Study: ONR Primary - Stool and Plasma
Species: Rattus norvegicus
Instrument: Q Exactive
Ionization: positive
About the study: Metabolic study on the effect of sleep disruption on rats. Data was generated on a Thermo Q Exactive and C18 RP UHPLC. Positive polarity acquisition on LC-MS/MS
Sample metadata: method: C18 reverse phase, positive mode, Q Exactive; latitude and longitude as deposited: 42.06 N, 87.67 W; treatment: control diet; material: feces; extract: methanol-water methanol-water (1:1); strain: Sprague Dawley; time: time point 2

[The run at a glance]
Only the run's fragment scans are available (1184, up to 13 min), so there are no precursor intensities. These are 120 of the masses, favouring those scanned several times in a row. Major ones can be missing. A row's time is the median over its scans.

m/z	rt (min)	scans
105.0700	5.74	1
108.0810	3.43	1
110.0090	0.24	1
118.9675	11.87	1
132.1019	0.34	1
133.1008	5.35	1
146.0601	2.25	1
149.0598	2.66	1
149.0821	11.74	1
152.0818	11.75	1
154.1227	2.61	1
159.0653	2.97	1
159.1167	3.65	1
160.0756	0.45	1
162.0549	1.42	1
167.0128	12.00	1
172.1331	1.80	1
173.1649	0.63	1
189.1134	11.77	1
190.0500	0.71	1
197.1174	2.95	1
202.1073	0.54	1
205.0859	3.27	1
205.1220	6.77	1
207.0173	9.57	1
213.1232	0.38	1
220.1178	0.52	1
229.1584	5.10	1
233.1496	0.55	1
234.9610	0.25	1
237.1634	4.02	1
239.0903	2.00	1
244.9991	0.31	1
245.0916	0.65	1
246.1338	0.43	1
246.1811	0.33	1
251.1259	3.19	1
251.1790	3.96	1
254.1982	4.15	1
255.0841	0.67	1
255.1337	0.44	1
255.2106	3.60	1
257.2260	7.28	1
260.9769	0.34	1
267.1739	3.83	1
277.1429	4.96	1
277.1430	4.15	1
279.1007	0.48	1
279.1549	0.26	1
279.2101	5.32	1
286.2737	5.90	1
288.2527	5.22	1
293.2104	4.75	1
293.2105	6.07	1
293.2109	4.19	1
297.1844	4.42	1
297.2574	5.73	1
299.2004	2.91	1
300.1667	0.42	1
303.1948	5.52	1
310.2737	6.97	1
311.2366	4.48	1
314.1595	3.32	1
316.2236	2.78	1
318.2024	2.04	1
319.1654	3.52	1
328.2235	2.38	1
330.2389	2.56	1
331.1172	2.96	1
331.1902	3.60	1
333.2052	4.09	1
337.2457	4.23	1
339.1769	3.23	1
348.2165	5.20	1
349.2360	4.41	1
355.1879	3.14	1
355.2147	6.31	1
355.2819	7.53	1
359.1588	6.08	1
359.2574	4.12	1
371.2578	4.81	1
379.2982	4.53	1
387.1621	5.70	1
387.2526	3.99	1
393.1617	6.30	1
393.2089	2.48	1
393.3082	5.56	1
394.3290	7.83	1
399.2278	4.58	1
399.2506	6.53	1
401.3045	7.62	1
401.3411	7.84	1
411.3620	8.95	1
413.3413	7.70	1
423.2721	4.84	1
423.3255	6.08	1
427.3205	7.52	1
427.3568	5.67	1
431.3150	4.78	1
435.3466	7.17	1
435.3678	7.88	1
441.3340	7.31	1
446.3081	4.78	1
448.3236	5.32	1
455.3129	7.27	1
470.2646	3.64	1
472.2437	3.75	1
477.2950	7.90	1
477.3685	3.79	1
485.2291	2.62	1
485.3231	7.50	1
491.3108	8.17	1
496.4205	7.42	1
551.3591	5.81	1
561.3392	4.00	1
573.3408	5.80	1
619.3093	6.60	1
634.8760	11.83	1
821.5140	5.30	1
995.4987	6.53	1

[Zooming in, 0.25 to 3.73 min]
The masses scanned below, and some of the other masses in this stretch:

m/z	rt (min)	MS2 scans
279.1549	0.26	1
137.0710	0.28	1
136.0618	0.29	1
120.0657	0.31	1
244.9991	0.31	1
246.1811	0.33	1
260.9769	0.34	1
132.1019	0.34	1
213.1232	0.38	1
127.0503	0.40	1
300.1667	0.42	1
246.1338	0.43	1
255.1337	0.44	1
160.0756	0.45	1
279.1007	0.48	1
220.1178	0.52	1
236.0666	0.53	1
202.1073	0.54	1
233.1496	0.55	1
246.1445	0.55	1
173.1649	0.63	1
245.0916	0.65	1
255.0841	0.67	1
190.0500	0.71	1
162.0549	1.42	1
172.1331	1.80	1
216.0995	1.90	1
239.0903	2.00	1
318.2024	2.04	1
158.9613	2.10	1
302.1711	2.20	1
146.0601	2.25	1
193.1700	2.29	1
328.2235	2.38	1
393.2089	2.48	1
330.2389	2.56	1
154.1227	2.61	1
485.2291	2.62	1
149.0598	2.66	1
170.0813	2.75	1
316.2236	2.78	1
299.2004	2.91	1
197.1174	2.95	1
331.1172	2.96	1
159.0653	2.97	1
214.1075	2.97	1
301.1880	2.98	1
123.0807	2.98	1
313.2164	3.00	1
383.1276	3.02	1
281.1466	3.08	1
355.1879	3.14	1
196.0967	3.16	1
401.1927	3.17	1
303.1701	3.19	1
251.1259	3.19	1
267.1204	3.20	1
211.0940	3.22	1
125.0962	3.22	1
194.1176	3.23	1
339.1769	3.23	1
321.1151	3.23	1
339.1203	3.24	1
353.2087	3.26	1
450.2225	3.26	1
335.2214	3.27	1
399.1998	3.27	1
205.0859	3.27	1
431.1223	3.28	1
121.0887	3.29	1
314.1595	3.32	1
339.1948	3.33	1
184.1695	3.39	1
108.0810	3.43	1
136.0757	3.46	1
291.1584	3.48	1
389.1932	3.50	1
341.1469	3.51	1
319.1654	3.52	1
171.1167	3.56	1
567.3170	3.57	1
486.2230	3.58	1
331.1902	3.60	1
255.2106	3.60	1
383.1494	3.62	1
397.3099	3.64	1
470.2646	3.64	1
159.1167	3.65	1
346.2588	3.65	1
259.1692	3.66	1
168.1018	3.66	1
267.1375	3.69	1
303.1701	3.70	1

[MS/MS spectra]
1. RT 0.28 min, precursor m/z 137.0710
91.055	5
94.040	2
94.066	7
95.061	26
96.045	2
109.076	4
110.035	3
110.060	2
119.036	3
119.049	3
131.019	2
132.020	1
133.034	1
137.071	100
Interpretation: Ion formula C7H9N2O+; adduct and structure open. A better scan would help confirm this.
Fragment ions:
137.071 = C7H9N2O+ precursor
110.060 = C6H8NO+
109.076 = C6H9N2+
96.045 = C5H6NO+
95.061 = C5H7N2+
94.066 = C6H8N+

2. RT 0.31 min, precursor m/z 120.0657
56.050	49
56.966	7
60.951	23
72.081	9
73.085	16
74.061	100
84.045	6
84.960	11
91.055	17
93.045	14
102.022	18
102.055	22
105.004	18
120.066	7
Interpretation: Tentatively threonine, CC(O)C(N)C(=O)O or a related isomer (C4H9NO3, [M+H]+).
Possible structures for C4H9NO3 [M+H]+ (probability):
threonine, CC(O)C(N)C(=O)O 0.45
other 0.55
Fragment ions:
120.066 = C4H10NO3+ precursor
102.055 = C4H8NO2+
84.045 = C4H6NO+
74.061 = C3H8NO+
56.050 = C3H6N+

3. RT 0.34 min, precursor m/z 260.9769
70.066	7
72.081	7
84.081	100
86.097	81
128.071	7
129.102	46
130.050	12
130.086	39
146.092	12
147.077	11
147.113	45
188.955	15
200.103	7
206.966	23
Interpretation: No confident match or formula.

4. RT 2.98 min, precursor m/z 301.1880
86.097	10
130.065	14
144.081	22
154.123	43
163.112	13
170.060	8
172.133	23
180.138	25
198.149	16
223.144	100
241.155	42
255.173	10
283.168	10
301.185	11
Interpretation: Small ions: 172.133 C9H18NO2+, 163.112 C11H15O+, 154.123 C9H16NO+, 86.097 C5H12N+.

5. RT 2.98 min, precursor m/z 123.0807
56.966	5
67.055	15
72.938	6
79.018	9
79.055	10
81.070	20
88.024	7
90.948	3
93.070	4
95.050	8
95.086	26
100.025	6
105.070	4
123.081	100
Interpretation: Ion C8H11O+, likely [M+H]+ of C8H10O; structure open.
Fragment ions:
123.081 = C8H11O+ precursor
105.070 = C8H9+
95.086 = C7H11+
95.050 = C6H7O+
93.070 = C7H9+
81.070 = C6H9+
79.055 = C6H7+
79.018 = C5H3O+
67.055 = C5H7+

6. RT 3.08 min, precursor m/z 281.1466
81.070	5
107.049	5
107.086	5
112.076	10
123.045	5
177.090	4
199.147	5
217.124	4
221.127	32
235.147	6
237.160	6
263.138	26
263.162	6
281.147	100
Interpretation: Ion formula C12H22N2NaO4+; adduct and structure open.

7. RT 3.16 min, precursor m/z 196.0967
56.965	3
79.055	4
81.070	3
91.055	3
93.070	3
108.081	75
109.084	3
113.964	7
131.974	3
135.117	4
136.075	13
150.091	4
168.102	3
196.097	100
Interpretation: Ion C10H14NO3+, likely [M+H]+ of C10H13NO3; structure open.
Possible structures for C10H13NO3 [M+H]+ (probability):
3-(5-formyl-2,4-dimethyl-1H-pyrrol-3-yl)propanoic acid, Cc1[nH]c(C=O)c(C)c1CCC(=O)O 0.50
methyl 3-(2-formyl-4-methyl-1H-pyrrol-3-yl)propanoate, COC(=O)CCc1c(C)c[nH]c1C=O 0.07
3-(4-ethyl-5-formyl-1H-pyrrol-3-yl)propanoic acid, CCc1c(CCC(=O)O)c[nH]c1C=O 0.06
other 0.37
Fragment ions:
196.097 = C10H14NO3+ precursor
150.091 = C9H12NO+
136.075 = C8H10NO+
108.081 = C7H10N+
79.055 = C6H7+

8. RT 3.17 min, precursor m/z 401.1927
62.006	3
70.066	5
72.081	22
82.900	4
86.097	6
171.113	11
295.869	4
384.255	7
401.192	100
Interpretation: Small ions: 171.113 C8H15N2O2+, 86.097 C5H12N+, 72.081 C4H10N+. Often a marker: 86.097 (leucine or isoleucine immonium); isomers are possible.

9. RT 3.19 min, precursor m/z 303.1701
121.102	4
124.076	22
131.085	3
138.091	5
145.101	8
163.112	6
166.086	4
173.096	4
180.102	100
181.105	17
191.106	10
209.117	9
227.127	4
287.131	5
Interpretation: Ion formula probably C17H23N2O3+.
Fragment ions:
209.117 = C12H17O3+
191.106 = C12H15O2+
180.102 = C10H14NO2+
173.096 = C12H13O+
163.112 = C11H15O+
145.101 = C11H13+
138.091 = C8H12NO+
124.076 = C7H10NO+

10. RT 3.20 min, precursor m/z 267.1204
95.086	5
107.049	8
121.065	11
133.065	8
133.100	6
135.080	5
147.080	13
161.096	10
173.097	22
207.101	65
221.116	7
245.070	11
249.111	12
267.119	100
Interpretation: Losses from the precursor: H2O to 249.111, CH2O2 to 221.116. Small ions: 95.086 C7H11+. Candidate ion formulas, none certain: C12H20NaO5+ 0.33.

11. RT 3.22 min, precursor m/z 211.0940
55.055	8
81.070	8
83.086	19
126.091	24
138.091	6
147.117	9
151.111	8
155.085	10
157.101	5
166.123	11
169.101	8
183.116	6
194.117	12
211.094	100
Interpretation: Ion formula probably C9H16NaO4+.

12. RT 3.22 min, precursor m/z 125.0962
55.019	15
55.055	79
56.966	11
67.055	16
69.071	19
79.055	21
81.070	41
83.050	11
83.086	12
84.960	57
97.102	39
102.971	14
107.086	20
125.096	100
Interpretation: Ion C8H13O+, likely [M+H]+ of C8H12O; structure open.
Fragment ions:
125.096 = C8H13O+ precursor
107.086 = C8H11+
97.102 = C7H13+
83.086 = C6H11+
83.050 = C5H7O+
81.070 = C6H9+
79.055 = C6H7+
69.071 = C5H9+
67.055 = C5H7+
55.055 = C4H7+
55.019 = C3H3O+

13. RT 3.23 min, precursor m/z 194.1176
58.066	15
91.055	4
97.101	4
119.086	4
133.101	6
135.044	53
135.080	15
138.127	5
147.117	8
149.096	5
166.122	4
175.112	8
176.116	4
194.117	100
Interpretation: Ion formula C11H16NO2+; adduct and structure open. A better scan would help confirm this.
Possible structures for C11H16NO2 [M]+ (probability):
(4-carboxyphenyl)methyl-trimethylazanium, C[N+](C)(C)Cc1ccc(C(=O)O)cc1 0.17
other 0.83
Fragment ions:
194.117 = C11H16NO2+ precursor
166.122 = C10H16NO+
149.096 = C10H13O+
138.127 = C9H16N+
135.080 = C9H11O+
135.044 = C8H7O2+
133.101 = C10H13+
119.086 = C9H11+
97.101 = C7H13+
91.055 = C7H7+
58.066 = C3H8N+

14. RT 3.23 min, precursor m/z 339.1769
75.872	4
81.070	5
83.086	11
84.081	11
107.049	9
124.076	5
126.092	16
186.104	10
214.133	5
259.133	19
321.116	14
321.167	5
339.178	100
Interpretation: Losses from the precursor: H2O to 321.167. Small ions: 126.092 C7H12NO+, 124.076 C7H10NO+, 107.049 C7H7O+, 84.081 C5H10N+, 83.086 C6H11+, 81.070 C6H9+. Often a marker: 84.081 (lysine or pipecolate immonium); isomers are possible.

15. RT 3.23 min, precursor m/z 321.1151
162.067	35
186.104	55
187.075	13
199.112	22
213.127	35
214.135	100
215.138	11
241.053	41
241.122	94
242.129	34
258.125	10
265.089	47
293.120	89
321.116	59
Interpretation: Losses from the precursor: CO to 293.120. Candidate ion formulas, none certain: C17H21O4S+ 0.57. Under C17H21O4S+: assigned product ions: 293.120 C16H21O3S+, 265.089 C14H17O3S+, 241.122 C16H17O2+, 241.053 C11H13O4S+, 213.127 C15H17O+, 199.112 C14H15O+, 187.075 C12H11O2+.

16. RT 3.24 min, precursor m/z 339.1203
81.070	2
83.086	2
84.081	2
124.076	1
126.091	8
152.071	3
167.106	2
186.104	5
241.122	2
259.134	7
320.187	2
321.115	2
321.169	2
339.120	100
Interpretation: Small ions: 152.071 C8H10NO2+, 126.091 C7H12NO+, 124.076 C7H10NO+, 84.081 C5H10N+, 83.086 C6H11+, 81.070 C6H9+. Often a marker: 84.081 (lysine or pipecolate immonium); isomers are possible.

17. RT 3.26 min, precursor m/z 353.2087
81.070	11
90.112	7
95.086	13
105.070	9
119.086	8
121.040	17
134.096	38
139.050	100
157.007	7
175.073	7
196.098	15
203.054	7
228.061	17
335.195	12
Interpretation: Small ions: 139.050 C6H7N2O2+, 134.096 C9H12N+, 119.086 C9H11+, 105.070 C8H9+, 95.086 C7H11+, 81.070 C6H9+.

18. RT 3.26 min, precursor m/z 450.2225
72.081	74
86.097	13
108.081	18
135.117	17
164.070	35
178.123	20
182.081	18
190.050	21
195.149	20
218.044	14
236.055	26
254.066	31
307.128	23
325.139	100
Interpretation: Ion C22H32N3O7+, likely [M+H]+ of C22H31N3O7; structure open.
Fragment ions:
325.139 = C15H21N2O6+
307.128 = C15H19N2O5+
254.066 = C11H12NO6+
236.055 = C11H10NO5+
218.044 = C11H8NO4+
195.149 = C11H19N2O+
190.050 = C10H8NO3+
182.081 = C9H12NO3+
178.123 = C11H16NO+
164.070 = C9H10NO2+
135.117 = C10H15+
108.081 = C7H10N+
86.097 = C5H12N+
72.081 = C4H10N+

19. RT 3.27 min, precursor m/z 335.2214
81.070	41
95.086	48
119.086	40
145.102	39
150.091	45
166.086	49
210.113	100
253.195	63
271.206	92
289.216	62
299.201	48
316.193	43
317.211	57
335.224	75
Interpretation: Ion formula C20H31O4+; adduct and structure open.
Possible structures for C20H30O4 [M+H]+ (probability):
C=CC1(C)CC(O)C2(CCC3C(C)(C(=O)O)CCCC3(C)C2=O)C1 0.10
other 0.90
Fragment ions:
335.224 = C20H31O4+ precursor
317.211 = C20H29O3+
299.201 = C20H27O2+
289.216 = C19H29O2+
271.206 = C19H27O+
253.195 = C19H25+
145.102 = C11H13+
119.086 = C9H11+
95.086 = C7H11+
81.070 = C6H9+

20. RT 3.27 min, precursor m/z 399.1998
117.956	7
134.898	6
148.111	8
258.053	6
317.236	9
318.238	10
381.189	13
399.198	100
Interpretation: Ion formula probably C18H32NaO8+. This ion alone may not settle the call.

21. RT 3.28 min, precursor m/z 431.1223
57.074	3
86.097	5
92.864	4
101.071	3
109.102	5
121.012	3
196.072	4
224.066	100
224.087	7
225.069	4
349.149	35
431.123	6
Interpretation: Small ions: 109.102 C8H13+, 86.097 C5H12N+. Candidate ion formulas, none certain: C16H23N4O8S+ 0.15.

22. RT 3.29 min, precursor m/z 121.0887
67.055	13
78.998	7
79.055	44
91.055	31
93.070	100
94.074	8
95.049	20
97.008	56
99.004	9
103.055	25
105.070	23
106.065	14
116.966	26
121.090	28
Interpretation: Small ions: 106.065 C7H8N+, 105.070 C8H9+, 93.070 C7H9+, 91.055 C7H7+, 79.055 C6H7+. Often a marker: 91.055 (benzyl or tropylium); isomers are possible.

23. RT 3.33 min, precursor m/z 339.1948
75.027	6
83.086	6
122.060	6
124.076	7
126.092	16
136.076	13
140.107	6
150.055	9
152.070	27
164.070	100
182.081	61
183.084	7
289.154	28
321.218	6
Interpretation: Small ions: 140.107 C8H14NO+, 136.076 C8H10NO+, 126.092 C7H12NO+, 124.076 C7H10NO+, 122.060 C7H8NO+, 83.086 C6H11+.

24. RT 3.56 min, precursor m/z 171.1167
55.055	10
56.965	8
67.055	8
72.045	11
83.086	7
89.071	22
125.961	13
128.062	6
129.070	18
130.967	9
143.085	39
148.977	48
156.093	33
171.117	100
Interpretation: Ion formula C13H15+; adduct and structure open. A better scan would help confirm this.
Fragment ions:
171.117 = C13H15+ precursor
156.093 = C12H12+•
143.085 = C11H11+
129.070 = C10H9+
128.062 = C10H8+•
83.086 = C6H11+
67.055 = C5H7+
55.055 = C4H7+

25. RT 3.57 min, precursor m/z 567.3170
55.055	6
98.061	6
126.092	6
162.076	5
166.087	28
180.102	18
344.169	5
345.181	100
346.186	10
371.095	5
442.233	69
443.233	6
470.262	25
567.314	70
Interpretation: Small ions: 166.087 C9H12NO2+, 162.076 C6H12NO4+, 126.092 C7H12NO+, 98.061 C5H8NO+. Candidate ion formulas, none certain: C31H43N4O6+ 0.08.

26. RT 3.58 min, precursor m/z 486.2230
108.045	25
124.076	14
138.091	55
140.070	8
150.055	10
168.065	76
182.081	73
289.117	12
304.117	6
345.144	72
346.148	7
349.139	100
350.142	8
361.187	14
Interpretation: Small ions: 168.065 C8H10NO3+, 138.091 C8H12NO+, 124.076 C7H10NO+, 108.045 C6H6NO+.

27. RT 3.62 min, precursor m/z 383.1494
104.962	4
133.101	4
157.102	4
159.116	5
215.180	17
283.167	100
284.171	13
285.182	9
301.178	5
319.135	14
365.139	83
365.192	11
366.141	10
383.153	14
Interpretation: Ion formula probably C17H28NaO6S+.
Fragment ions:
383.153 = C17H28NaO6S+ precursor
365.139 = C17H26NaO5S+
301.178 = C17H26NaO3+
285.182 = C17H26NaO2+
215.180 = C16H23+
159.116 = C12H15+
104.962 = H2NaO3S+

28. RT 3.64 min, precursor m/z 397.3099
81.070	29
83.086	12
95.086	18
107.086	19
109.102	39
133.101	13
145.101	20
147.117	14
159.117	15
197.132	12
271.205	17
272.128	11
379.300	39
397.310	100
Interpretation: Losses from the precursor: H2O to 379.300. Small ions: 159.117 C12H15+, 147.117 C11H15+, 145.101 C11H13+, 133.101 C10H13+, 109.102 C8H13+, 107.086 C8H11+, 95.086 C7H11+, 81.070 C6H9+.

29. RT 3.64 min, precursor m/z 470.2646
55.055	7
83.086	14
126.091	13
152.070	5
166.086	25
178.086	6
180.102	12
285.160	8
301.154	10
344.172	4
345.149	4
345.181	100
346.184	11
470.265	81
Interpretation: Ion formula probably C26H36N3O5+. May be an in-source fragment.
Fragment ions:
470.265 = C26H36N3O5+ precursor
345.181 = C19H25N2O4+
301.154 = C17H21N2O3+
285.160 = C17H21N2O2+
180.102 = C10H14NO2+
178.086 = C10H12NO2+
166.086 = C9H12NO2+
152.070 = C8H10NO2+
126.091 = C7H12NO+
83.086 = C6H11+
55.055 = C4H7+

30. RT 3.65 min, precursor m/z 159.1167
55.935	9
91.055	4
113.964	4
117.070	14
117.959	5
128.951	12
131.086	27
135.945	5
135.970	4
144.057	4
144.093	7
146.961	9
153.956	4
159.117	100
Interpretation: Ion formula C12H15+; adduct and structure open. A better scan would help confirm this.

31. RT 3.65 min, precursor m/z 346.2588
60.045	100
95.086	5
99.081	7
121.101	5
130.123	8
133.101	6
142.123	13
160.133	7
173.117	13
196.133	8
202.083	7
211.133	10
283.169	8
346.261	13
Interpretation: Small ions: 173.117 C9H17O3+, 160.133 C8H18NO2+, 142.123 C8H16NO+, 133.101 C10H13+, 130.123 C7H16NO+, 121.101 C9H13+, 99.081 C6H11O+, 95.086 C7H11+.

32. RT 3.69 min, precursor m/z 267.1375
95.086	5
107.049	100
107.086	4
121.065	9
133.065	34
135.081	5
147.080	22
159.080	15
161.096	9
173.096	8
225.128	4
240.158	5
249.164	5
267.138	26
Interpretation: Ion C18H19O2+, likely [M+H]+ of C18H18O2; structure open.
Possible structures for C18H18O2 [M+H]+ (probability):
4b,5,6,10b,11,12-hexahydrochrysene-2,8-diol, Oc1ccc2c(c1)CCC1c3ccc(O)cc3CCC21 0.08
Oc1ccc2c(c1)CCC1(C2)Cc2ccc(O)cc2C1 0.05
Oc1ccc2c(c1)CC1(CC2)Cc2ccc(O)cc2C1 0.04
other 0.83
Fragment ions:
267.138 = C18H19O2+ precursor
225.128 = C16H17O+
173.096 = C12H13O+
161.096 = C11H13O+
159.080 = C11H11O+
147.080 = C10H11O+
135.081 = C9H11O+
133.065 = C9H9O+
121.065 = C8H9O+
107.086 = C8H11+
107.049 = C7H7O+
95.086 = C7H11+

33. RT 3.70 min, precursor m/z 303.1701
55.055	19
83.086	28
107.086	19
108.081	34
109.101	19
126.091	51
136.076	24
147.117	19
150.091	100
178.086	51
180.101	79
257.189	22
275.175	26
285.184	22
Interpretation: Ion formula C17H23N2O3+; adduct and structure open. A better scan would help confirm this.
Fragment ions:
275.175 = C16H23N2O2+
180.101 = C10H14NO2+
178.086 = C10H12NO2+
150.091 = C9H12NO+
147.117 = C11H15+
136.076 = C8H10NO+
126.091 = C7H12NO+
109.101 = C8H13+
108.081 = C7H10N+
107.086 = C8H11+
83.086 = C6H11+
55.055 = C4H7+

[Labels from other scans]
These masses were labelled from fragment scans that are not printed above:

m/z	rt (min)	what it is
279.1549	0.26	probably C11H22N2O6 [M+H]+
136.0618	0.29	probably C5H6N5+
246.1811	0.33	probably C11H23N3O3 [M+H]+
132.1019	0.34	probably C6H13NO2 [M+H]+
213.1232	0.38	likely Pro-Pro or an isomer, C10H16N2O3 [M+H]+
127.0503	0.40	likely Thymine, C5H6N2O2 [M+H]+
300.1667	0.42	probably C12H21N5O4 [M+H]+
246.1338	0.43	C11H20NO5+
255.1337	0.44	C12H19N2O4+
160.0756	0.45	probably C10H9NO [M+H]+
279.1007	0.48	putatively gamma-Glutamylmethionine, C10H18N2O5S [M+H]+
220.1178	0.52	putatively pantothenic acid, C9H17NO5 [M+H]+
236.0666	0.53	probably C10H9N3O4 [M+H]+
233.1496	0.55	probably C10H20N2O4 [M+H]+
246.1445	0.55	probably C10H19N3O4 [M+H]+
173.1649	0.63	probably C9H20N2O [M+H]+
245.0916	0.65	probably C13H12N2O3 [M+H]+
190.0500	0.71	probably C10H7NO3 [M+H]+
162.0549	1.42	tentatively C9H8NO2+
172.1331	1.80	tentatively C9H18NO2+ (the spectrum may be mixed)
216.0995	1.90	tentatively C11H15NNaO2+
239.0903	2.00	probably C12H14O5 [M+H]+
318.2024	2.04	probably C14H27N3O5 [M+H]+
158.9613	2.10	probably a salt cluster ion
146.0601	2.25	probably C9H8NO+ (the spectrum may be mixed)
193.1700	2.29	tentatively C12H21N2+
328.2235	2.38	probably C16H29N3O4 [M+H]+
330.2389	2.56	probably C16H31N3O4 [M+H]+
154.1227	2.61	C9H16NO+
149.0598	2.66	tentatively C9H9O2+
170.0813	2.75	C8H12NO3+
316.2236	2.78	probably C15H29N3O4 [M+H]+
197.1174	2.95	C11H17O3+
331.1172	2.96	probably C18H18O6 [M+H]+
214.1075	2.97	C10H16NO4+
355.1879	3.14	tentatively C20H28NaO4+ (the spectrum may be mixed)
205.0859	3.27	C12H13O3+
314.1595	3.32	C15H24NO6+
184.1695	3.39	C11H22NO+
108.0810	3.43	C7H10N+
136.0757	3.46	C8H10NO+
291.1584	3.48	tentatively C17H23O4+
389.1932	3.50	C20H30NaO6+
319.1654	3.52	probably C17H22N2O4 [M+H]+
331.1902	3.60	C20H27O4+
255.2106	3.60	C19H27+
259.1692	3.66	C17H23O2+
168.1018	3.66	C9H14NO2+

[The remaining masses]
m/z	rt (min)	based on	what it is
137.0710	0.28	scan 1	probably C7H9N2O+
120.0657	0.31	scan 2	tentatively threonine or an isomer, C4H9NO3 [M+H]+
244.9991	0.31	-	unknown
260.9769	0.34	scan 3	unknown
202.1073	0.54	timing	probably [M+H-H2O]+ of the molecule that gives 220.1178 (putatively pantothenic acid)
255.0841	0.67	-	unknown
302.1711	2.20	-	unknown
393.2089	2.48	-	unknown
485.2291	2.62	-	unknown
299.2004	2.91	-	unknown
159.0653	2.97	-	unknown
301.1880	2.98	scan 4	unknown
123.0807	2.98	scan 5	probably C8H10O [M+H]+
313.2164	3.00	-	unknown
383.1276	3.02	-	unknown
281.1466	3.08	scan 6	probably C12H22N2NaO4+
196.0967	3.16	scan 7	probably C10H13NO3 [M+H]+
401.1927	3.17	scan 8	unknown
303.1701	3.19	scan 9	tentatively C17H23N2O3+
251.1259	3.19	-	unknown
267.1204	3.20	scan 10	unknown
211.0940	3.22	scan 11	tentatively C9H16NaO4+
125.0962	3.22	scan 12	probably C8H12O [M+H]+
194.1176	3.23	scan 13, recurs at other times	probably C11H16NO2+ (perhaps background, or a peak's tail)
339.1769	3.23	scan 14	unknown
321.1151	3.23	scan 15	unknown
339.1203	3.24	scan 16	unknown
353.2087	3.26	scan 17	unknown
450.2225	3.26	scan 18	probably C22H31N3O7 [M+H]+
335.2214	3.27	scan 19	C20H31O4+
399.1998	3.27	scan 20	tentatively C18H32NaO8+
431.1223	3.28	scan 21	unknown
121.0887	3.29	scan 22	unknown
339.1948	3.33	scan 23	unknown
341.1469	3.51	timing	probably [M+Na]+ of the molecule that gives 319.1654 (C17H22N2O4)
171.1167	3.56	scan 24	probably C13H15+
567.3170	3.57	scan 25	unknown
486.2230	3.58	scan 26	unknown
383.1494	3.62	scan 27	tentatively C17H28NaO6S+
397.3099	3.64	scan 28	unknown
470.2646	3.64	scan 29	tentatively C26H36N3O5+
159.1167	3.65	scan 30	probably C12H15+
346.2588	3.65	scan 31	unknown
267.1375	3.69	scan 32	probably C18H18O2 [M+H]+
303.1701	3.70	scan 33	probably C17H23N2O3+

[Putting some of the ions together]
- At 0.52 min, 2 masses probably come from one molecule, putatively pantothenic acid (C9H17NO5): 220.1178 [M+H]+ and 202.1073 [M+H-H2O]+.
- At 3.52 min, 2 masses probably come from one molecule, C17H22N2O4: 319.1654 [M+H]+ and 341.1469 [M+Na]+.